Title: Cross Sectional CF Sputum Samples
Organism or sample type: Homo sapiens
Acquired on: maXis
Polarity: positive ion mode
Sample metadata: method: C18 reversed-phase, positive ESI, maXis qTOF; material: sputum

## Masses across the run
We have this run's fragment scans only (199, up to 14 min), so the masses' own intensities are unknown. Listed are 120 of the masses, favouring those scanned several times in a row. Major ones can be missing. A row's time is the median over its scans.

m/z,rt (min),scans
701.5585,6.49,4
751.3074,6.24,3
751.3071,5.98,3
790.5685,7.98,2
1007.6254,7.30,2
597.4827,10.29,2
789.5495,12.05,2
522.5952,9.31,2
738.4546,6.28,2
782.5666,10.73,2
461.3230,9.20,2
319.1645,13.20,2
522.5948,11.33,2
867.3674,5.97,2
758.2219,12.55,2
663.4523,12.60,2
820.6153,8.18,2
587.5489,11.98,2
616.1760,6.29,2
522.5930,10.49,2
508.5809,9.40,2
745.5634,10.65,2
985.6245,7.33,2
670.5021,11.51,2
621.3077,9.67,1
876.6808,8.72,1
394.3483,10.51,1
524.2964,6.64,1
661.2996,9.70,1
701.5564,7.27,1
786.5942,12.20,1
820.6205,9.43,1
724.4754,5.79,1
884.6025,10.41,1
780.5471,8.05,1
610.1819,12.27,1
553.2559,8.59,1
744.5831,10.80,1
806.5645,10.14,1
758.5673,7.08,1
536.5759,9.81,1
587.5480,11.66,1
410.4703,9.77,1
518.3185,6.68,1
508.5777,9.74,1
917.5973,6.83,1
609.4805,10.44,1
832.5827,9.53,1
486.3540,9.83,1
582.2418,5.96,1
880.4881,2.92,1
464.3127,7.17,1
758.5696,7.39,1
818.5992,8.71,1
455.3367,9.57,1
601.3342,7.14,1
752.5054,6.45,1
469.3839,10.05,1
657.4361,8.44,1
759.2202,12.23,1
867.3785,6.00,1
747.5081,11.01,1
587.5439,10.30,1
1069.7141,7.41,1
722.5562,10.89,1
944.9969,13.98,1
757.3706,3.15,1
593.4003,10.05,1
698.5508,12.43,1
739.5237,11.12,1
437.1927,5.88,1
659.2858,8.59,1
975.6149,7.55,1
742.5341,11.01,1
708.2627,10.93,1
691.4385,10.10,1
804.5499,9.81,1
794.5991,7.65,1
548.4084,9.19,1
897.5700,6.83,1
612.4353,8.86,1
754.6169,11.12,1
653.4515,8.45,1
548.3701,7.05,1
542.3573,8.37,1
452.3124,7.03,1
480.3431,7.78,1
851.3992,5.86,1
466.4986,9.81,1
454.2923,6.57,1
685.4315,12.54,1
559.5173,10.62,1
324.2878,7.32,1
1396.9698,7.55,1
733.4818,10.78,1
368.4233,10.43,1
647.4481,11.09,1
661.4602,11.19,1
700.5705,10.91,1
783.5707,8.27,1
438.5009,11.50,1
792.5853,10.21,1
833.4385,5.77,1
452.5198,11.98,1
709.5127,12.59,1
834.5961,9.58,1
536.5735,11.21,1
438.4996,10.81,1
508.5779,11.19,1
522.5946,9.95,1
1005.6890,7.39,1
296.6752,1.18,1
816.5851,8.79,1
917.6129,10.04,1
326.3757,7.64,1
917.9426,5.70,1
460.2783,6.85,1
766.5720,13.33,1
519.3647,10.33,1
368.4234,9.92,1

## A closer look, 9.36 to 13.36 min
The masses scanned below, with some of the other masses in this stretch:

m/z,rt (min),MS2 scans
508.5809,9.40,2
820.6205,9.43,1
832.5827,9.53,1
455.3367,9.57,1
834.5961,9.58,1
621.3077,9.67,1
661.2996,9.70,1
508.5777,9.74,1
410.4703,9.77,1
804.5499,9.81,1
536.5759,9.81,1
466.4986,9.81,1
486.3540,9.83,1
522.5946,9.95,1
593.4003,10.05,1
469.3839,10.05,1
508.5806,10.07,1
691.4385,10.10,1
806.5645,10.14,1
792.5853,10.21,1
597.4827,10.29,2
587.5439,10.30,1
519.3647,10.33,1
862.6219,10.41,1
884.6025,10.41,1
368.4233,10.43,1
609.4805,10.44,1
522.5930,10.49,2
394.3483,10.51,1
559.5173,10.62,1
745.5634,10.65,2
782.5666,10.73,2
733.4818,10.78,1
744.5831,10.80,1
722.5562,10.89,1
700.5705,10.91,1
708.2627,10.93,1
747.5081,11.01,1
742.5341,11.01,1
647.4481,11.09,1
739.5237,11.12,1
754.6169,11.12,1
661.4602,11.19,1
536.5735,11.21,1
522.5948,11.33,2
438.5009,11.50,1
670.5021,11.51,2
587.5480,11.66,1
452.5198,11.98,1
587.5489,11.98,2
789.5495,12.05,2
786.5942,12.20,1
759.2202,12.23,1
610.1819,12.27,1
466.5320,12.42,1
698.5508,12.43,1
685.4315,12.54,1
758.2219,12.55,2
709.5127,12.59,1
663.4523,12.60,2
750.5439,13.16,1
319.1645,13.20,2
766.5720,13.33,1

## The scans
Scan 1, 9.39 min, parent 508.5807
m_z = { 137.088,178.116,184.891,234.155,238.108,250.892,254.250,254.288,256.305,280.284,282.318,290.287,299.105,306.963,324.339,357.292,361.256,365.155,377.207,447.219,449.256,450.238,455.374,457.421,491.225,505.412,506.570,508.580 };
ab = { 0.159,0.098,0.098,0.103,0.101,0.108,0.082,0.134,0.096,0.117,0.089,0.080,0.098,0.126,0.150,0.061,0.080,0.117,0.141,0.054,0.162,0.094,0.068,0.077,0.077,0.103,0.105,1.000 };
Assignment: Ion formula probably C35H74N+. Some main peaks are unassigned, so the spectrum may be mixed.

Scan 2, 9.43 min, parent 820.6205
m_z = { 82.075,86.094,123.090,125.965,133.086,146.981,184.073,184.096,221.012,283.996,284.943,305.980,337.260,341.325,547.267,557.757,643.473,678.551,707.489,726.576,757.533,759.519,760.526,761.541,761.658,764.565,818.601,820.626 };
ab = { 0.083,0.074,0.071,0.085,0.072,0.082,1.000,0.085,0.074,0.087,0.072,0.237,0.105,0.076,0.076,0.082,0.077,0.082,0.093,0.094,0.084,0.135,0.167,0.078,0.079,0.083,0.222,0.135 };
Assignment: Probably PC O-40:6, C48H86NO7P, as [M+H]+. Confidence 0.75.
Peaks: 820.626 = C48H87NO7P+ precursor; 726.576 = C42H81NO6P+; 184.096 = C9H14NO3+

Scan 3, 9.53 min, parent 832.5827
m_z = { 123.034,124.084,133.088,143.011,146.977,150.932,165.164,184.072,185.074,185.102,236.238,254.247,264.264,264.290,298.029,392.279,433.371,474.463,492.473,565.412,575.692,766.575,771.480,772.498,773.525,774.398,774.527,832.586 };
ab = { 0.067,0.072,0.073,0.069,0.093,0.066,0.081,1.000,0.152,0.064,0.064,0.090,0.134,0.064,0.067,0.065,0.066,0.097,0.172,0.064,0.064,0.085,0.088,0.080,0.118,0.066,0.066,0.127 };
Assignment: Probably PC 40:7, C48H82NO8P, as [M+H]+. Confidence 0.75.
Peaks: 832.586 = C48H83NO8P+ precursor; 766.575 = C44H81NO7P+; 474.463 = C32H60NO+; 392.279 = C23H38NO4+; 254.247 = C16H32NO+; 236.238 = C16H30N+; 165.164 = C12H21+; 143.011 = C2H8O5P+

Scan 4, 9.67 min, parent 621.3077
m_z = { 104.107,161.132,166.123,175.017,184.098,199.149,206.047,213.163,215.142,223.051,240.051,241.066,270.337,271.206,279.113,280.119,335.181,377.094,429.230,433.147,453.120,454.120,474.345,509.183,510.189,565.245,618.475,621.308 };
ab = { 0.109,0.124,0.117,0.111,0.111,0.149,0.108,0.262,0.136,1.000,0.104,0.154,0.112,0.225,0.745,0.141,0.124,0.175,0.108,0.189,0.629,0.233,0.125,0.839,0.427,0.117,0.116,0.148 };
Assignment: Likely formula C33H50O7P2 ([M+H]+, ion C33H51O7P2+). A better scan would help confirm this. Confidence 0.89.
Peaks: 621.308 = C33H51O7P2+ precursor; 565.245 = C29H43O7P2+; 510.189 = C25H36O7P2+•; 509.183 = C25H35O7P2+; 453.120 = C21H27O7P2+; 335.181 = C26H23+; 271.206 = C19H27O+; 215.142 = C15H19O+; 213.163 = C16H21+; 199.149 = C15H19+; 161.132 = C12H17+
Structure candidates for C33H50O7P2 [M+H]+, most likely first: CC(C)(C)c1ccc(OP2OCC3(CO2)COP(=O)(Oc2ccc(C(C)(C)C)cc2C(C)(C)C)OC3)c(C(C)(C)C)c1 (0.36); something else (0.64)

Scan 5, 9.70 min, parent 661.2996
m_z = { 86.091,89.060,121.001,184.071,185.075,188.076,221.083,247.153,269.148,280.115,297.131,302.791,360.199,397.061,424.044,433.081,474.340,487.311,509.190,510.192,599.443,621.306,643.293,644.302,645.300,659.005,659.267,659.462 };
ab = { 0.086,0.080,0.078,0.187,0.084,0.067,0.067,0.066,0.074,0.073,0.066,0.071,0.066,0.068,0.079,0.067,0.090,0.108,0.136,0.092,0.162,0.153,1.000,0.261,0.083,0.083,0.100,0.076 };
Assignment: Best formula C36H44ClF3N2O4 as [M+H]+; not identified further.
Peaks: 644.302 = C36H44ClF3N2O3+•; 643.293 = C36H43ClF3N2O3+; 509.190 = C30H31ClFO4+; 433.081 = C23H17ClF3O3+; 397.061 = C22H15ClFO4+; 221.083 = C12H14ClN2+; 121.001 = C3F3N2+

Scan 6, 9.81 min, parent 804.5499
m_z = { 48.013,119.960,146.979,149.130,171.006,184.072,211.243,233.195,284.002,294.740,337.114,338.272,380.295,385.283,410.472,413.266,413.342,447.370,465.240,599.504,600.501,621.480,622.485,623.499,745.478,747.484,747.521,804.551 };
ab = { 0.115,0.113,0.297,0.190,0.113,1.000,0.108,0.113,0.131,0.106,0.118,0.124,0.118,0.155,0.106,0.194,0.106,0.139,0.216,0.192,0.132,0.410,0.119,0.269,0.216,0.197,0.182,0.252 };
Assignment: Probably PC 38:7, C46H78NO8P, as [M+H]+. Confidence 0.75.
Peaks: 804.551 = C46H79NO8P+ precursor; 747.521 = C43H74NO7P+•; 747.484 = C42H70NO8P+•; 745.478 = C43H70O8P+; 600.501 = C38H66NO4+; 599.504 = C39H67O4+; 465.240 = C25H38O6P+; 413.342 = C28H45O2+; 413.266 = C19H42O7P+; 410.472 = C28H60N+; 211.243 = C15H31+; 171.006 = C3H8O6P+

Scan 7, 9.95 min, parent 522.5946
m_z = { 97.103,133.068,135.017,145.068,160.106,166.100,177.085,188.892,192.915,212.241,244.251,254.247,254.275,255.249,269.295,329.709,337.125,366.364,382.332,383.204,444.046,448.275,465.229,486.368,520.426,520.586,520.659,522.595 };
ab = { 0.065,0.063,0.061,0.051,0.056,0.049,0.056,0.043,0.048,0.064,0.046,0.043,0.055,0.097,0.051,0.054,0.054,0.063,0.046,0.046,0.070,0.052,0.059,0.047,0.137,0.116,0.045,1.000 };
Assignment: Ion formula probably C36H76N+. A better scan would help confirm this.

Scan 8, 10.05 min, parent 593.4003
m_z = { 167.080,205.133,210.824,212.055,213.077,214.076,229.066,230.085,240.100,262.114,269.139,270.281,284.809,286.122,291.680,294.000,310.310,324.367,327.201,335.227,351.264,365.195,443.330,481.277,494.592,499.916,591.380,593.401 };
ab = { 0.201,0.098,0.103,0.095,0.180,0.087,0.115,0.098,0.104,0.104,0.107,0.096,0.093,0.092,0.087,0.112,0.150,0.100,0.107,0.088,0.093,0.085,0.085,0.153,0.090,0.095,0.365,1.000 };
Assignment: The ion is C32H58NaO8+. A better scan would help confirm this.

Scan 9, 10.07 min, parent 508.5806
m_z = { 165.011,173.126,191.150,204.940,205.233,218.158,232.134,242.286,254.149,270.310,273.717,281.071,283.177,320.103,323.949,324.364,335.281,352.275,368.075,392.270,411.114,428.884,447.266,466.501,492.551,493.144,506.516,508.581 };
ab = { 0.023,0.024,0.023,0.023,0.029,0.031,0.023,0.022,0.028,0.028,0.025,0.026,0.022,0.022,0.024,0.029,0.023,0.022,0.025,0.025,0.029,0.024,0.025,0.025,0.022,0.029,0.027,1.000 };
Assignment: Ion formula probably C35H74N+.

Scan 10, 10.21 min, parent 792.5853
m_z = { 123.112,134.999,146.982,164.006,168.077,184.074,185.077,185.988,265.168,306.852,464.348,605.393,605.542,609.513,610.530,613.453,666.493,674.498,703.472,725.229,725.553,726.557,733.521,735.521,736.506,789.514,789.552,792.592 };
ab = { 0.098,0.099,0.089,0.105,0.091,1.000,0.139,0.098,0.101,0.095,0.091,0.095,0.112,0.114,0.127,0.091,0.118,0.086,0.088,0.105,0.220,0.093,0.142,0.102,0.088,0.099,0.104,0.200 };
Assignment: A weak lead: PC O-38:6, C46H82NO7P, [M+H]+. A better scan would help confirm this. Confidence 0.61.
Peaks: 792.592 = C46H83NO7P+ precursor; 735.521 = C42H74NO7P+•; 733.521 = C43H74O7P+; 666.493 = C39H71O6P+•; 605.393 = C35H58O6P+; 464.348 = C24H51NO5P+; 265.168 = C15H23NO3+•; 168.077 = C5H15NO3P+

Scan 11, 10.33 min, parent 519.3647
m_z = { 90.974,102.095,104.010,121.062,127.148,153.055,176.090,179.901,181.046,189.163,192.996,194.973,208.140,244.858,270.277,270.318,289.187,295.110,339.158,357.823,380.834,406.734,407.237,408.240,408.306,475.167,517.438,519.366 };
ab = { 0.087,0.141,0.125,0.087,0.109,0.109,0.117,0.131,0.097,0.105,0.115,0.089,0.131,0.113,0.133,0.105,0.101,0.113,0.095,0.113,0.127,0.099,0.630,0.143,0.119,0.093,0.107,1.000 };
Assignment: Fragments with one fitting formula: 127.148 C9H19+. No confident formula. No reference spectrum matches.

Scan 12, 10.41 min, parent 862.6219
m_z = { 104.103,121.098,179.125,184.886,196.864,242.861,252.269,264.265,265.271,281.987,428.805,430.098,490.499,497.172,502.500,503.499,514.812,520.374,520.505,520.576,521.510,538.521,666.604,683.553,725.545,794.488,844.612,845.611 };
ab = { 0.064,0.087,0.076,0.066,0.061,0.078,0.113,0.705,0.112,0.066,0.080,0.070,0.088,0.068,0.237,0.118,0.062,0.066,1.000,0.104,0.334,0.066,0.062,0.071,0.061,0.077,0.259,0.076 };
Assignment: A weak lead: Hex2Cer 34:1;O2, C46H87NO13, [M+H]+. Confidence 0.57.
Peaks: 844.612 = C46H86NO12+; 666.604 = C41H80NO5+; 538.521 = C34H68NO3+; 520.505 = C34H66NO2+; 502.500 = C34H64NO+; 490.499 = C33H64NO+; 252.269 = C17H34N+

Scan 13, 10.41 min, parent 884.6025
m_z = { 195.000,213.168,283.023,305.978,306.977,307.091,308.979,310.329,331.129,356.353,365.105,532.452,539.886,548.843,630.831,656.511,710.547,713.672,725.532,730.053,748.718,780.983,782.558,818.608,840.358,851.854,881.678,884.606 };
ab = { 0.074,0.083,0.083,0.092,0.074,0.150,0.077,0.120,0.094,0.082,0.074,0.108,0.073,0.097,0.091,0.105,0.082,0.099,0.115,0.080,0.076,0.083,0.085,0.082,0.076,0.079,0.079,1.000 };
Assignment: Appears at about the same time as scan 12, and the two masses fit one molecule, C46H87NO13, as [M+H]+ there and [M+Na]+ here. That would make the ion C46H87NNaO13+.

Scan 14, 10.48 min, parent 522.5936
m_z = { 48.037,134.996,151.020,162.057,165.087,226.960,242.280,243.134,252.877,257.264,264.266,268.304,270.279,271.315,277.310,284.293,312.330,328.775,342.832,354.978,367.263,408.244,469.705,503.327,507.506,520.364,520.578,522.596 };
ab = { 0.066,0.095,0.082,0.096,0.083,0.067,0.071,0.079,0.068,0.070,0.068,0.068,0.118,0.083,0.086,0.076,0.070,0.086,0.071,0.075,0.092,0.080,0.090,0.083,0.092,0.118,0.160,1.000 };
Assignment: Ion formula probably C36H76N+. A better scan would help confirm this.

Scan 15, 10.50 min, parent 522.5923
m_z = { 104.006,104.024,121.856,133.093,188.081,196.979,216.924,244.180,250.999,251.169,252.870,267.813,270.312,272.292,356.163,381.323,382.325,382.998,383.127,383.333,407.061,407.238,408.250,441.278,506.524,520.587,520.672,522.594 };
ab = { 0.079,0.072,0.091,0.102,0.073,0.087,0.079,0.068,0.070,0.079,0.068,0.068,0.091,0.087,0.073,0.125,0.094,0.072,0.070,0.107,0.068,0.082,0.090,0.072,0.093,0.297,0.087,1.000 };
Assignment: Ion formula probably C36H76N+. A better scan would help confirm this.

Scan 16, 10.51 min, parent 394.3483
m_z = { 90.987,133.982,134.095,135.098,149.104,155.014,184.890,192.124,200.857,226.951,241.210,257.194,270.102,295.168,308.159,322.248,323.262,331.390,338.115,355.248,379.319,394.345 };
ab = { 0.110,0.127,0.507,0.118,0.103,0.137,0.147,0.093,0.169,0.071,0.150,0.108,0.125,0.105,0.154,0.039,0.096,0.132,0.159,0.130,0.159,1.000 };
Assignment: Ion formula probably C28H44N+. The call may need more than this one scan. Some main peaks are unassigned, so the spectrum may be mixed.

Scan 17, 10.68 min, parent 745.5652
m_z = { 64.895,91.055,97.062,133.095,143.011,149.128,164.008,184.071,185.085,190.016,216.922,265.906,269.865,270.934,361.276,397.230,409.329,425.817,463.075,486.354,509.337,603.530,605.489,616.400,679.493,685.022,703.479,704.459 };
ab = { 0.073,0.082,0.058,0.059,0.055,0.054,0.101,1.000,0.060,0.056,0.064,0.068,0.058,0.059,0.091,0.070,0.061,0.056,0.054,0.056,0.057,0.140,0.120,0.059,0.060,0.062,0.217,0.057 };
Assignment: Fragments with one fitting formula: 149.128 C6H17N2O2+, 91.055 C7H7+. No confident formula. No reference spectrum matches.

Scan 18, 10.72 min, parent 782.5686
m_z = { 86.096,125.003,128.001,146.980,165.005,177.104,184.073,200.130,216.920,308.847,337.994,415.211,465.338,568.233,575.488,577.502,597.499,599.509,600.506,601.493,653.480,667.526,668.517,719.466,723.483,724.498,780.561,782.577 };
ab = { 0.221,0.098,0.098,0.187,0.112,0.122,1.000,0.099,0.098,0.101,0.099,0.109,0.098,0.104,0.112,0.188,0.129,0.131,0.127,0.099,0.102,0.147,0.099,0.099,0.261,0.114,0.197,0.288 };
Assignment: Ion formula probably C44H81NO8P+. Confidence 0.75. Likely class: Glycerophospholipids.
Peaks: 782.577 = C44H81NO8P+ precursor; 668.517 = C42H71NO3P+; 86.096 = C5H12N+

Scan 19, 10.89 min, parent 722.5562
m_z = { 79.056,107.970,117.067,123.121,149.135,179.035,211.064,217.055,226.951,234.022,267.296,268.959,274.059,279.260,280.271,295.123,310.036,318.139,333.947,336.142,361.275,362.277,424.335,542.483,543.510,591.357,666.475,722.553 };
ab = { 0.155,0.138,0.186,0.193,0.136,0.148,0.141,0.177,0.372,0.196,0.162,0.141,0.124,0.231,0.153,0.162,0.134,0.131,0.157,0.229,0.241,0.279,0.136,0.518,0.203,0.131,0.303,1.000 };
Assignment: Ion formula probably C40H77NNaO8+. This ion alone may not settle the call.

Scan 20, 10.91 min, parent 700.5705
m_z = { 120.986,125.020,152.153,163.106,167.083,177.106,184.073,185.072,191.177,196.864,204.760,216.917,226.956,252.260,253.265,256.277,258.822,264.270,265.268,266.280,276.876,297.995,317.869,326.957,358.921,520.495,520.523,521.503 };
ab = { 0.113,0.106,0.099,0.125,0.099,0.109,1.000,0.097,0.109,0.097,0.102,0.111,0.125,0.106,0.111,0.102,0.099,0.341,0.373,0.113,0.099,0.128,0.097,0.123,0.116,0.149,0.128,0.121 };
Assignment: Level 3: HexCer 18:1;O2/16:0 | C40H77NO8 | [M+H]+.
Peaks: 264.270 = C18H34N+

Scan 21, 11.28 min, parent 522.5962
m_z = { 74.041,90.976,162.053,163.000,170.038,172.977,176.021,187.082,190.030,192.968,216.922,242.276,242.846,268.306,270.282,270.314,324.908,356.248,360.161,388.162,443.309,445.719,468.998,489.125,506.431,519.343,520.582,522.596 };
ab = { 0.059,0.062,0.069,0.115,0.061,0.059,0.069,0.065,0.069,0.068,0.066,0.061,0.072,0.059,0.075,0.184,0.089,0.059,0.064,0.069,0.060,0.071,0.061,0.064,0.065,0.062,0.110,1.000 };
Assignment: The ion is C36H76N+.

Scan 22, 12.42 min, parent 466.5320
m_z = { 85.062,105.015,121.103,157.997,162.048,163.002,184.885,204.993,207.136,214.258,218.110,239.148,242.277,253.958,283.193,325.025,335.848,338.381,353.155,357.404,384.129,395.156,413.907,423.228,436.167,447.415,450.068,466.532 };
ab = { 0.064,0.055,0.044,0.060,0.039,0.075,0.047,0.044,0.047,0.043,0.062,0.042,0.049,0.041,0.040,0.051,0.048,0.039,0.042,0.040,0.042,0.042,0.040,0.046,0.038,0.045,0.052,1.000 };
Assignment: Ion formula probably C32H68N+. A better scan would help confirm this.

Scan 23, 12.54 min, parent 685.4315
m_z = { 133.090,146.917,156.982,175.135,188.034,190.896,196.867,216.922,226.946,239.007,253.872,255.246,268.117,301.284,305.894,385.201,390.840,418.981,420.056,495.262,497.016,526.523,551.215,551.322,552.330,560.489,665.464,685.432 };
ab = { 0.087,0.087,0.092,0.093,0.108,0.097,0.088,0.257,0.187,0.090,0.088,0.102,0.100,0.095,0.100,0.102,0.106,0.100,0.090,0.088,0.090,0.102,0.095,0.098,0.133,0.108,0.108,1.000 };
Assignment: Ion formula probably C42H63NaO4P+. This ion alone may not settle the call.

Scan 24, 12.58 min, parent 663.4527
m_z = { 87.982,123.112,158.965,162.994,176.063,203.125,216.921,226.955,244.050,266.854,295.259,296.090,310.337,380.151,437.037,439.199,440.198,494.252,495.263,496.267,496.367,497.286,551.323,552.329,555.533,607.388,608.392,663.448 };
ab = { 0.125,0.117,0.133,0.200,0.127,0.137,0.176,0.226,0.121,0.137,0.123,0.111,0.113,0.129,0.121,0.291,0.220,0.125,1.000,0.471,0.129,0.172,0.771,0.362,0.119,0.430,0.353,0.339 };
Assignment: [M+H]+ of C42H63O4P; a weak lead is Tris(2,4-di-tert-butylphenyl)phosphate, CC(C)(C)c1ccc(OP(=O)(Oc2ccc(C(C)(C)C)cc2C(C)(C)C)Oc2ccc(C(C)(C)C)cc2C(C)(C)C)c(C(C)(C)C)c1 or something close to it. Some main peaks are unassigned, so the spectrum may be mixed.

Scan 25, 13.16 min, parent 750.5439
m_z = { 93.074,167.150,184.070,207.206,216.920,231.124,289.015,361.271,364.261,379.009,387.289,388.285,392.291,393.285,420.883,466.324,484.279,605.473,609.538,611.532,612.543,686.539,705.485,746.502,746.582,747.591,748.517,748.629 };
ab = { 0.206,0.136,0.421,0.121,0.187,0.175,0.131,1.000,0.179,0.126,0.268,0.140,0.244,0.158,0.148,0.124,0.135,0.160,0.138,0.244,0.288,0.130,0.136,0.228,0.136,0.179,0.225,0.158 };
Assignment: Ion formula probably C43H77NO7P+.

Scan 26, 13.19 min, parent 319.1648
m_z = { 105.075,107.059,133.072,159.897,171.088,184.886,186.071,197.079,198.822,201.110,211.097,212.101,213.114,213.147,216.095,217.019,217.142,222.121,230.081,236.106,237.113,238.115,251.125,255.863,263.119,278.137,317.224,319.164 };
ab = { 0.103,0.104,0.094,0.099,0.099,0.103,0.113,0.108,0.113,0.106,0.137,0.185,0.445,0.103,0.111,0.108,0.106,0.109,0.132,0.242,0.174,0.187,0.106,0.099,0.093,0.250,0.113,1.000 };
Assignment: Ranked ion formulas (unconfirmed): C17H23N2O4+, score 0.23. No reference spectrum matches.

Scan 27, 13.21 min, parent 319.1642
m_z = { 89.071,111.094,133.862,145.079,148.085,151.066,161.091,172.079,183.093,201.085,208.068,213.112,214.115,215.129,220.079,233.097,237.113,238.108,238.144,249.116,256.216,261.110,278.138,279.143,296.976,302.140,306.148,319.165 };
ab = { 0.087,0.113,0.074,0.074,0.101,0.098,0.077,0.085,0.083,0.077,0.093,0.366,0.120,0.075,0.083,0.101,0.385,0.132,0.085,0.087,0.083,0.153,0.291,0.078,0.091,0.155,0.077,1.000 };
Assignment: Ranked ion formulas (unconfirmed): C17H23N2O4+, score 0.61. Under C17H23N2O4+: assigned ions: 302.140 C17H20NO4+, 278.138 C15H20NO4+, 238.144 C13H20NO3+, 238.108 C12H16NO4+, 237.113 C13H17O4+, 215.129 C11H19O4+, 213.112 C11H17O4+, 183.093 C12H11N2+, 161.091 C6H13N2O3+, 89.071 C3H9N2O+. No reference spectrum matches.

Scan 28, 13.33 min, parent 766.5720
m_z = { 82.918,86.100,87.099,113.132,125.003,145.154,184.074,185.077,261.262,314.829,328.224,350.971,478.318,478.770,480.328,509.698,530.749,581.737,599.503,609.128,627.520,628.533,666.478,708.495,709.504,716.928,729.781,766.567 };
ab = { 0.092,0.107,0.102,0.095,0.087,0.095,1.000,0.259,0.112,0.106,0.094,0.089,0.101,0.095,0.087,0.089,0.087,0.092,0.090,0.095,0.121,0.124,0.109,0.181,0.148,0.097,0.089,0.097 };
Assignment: The ion is C44H81NO7P+. Confidence 0.97.
Peaks: 766.567 = C44H81NO7P+ precursor; 709.504 = C40H72NO7P+•; 708.495 = C40H71NO7P+; 666.478 = C42H67O4P+•; 628.533 = C40H70NO4+; 599.503 = C39H67O4+; 328.224 = C14H35NO5P+; 113.132 = C8H17+

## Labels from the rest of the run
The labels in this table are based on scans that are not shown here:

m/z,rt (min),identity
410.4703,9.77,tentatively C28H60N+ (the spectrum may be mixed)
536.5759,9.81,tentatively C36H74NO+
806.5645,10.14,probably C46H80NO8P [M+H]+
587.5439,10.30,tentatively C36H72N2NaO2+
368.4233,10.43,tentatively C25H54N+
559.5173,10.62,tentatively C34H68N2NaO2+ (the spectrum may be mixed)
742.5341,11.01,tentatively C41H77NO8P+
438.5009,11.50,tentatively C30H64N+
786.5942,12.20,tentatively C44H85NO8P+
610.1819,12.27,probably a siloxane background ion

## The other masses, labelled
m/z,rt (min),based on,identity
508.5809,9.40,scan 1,tentatively C35H74N+ (the spectrum may be mixed)
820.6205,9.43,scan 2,"likely PC O-40:6, C48H86NO7P [M+H]+"
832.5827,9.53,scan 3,"likely PC 40:7, C48H82NO8P [M+H]+"
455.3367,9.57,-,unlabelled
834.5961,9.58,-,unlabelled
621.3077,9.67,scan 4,probably C33H50O7P2 [M+H]+
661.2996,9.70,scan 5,probably C36H44ClF3N2O4 [M+H]+
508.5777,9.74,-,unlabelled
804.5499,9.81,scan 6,"likely PC 38:7, C46H78NO8P [M+H]+"
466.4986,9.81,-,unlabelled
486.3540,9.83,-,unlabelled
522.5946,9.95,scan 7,tentatively C36H76N+
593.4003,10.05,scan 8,probably C32H58NaO8+
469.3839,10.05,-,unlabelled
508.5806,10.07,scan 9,tentatively C35H74N+
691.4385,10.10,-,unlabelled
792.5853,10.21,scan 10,"tentatively PC O-38:6, C46H82NO7P [M+H]+"
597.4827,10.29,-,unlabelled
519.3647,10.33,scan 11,unlabelled
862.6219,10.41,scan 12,"tentatively Hex2Cer 34:1;O2, C46H87NO13 [M+H]+"
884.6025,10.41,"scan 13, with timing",probably [M+Na]+ of the molecule that gives 862.6219 (tentatively Hex2Cer 34:1;O2)
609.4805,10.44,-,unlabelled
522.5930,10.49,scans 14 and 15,tentatively C36H76N+
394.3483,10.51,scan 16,tentatively C28H44N+ (the spectrum may be mixed)
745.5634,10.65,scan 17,unlabelled
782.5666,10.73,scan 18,tentatively C44H81NO8P+
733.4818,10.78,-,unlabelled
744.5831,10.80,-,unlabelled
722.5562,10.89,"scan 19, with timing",probably [M+Na]+ of the molecule that gives 700.5705 (HexCer 18:1;O2/16:0)
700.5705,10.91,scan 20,"HexCer 18:1;O2/16:0, C40H77NO8 [M+H]+"
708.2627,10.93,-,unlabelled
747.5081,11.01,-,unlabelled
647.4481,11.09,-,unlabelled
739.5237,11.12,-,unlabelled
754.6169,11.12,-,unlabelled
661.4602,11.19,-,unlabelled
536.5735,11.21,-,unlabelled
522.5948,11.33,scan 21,probably C36H76N+
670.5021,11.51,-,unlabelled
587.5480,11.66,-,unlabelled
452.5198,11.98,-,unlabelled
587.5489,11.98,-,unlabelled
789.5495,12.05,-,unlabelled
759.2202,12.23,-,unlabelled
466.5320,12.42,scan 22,tentatively C32H68N+
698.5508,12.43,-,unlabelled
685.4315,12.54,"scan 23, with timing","probably [M+Na]+ of the molecule that gives 663.4523 (tentatively Tris(2,4-di-tert-butylphenyl)phosphate or an isomer), usually a lab contaminant"
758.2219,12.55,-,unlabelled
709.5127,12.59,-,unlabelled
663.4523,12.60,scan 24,"tentatively Tris(2,4-di-tert-butylphenyl)phosphate or an isomer, C42H63O4P [M+H]+ (the spectrum may be mixed), usually a lab contaminant"
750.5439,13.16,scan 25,tentatively C43H77NO7P+
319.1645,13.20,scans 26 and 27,unlabelled
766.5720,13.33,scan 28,C44H81NO7P+

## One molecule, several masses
- At 10.41 min, 2 masses probably come from one molecule, tentatively Hex2Cer 34:1;O2 (C46H87NO13): 862.6219 [M+H]+ and 884.6025 [M+Na]+.
- At 10.91 min, 2 masses probably come from one molecule, HexCer 18:1;O2/16:0 (C40H77NO8): 700.5705 [M+H]+ and 722.5562 [M+Na]+.
- At 12.60 min, 2 masses probably come from one molecule, tentatively Tris(2,4-di-tert-butylphenyl)phosphate or an isomer (C42H63O4P), usually a lab contaminant: 663.4523 [M+H]+ and 685.4315 [M+Na]+.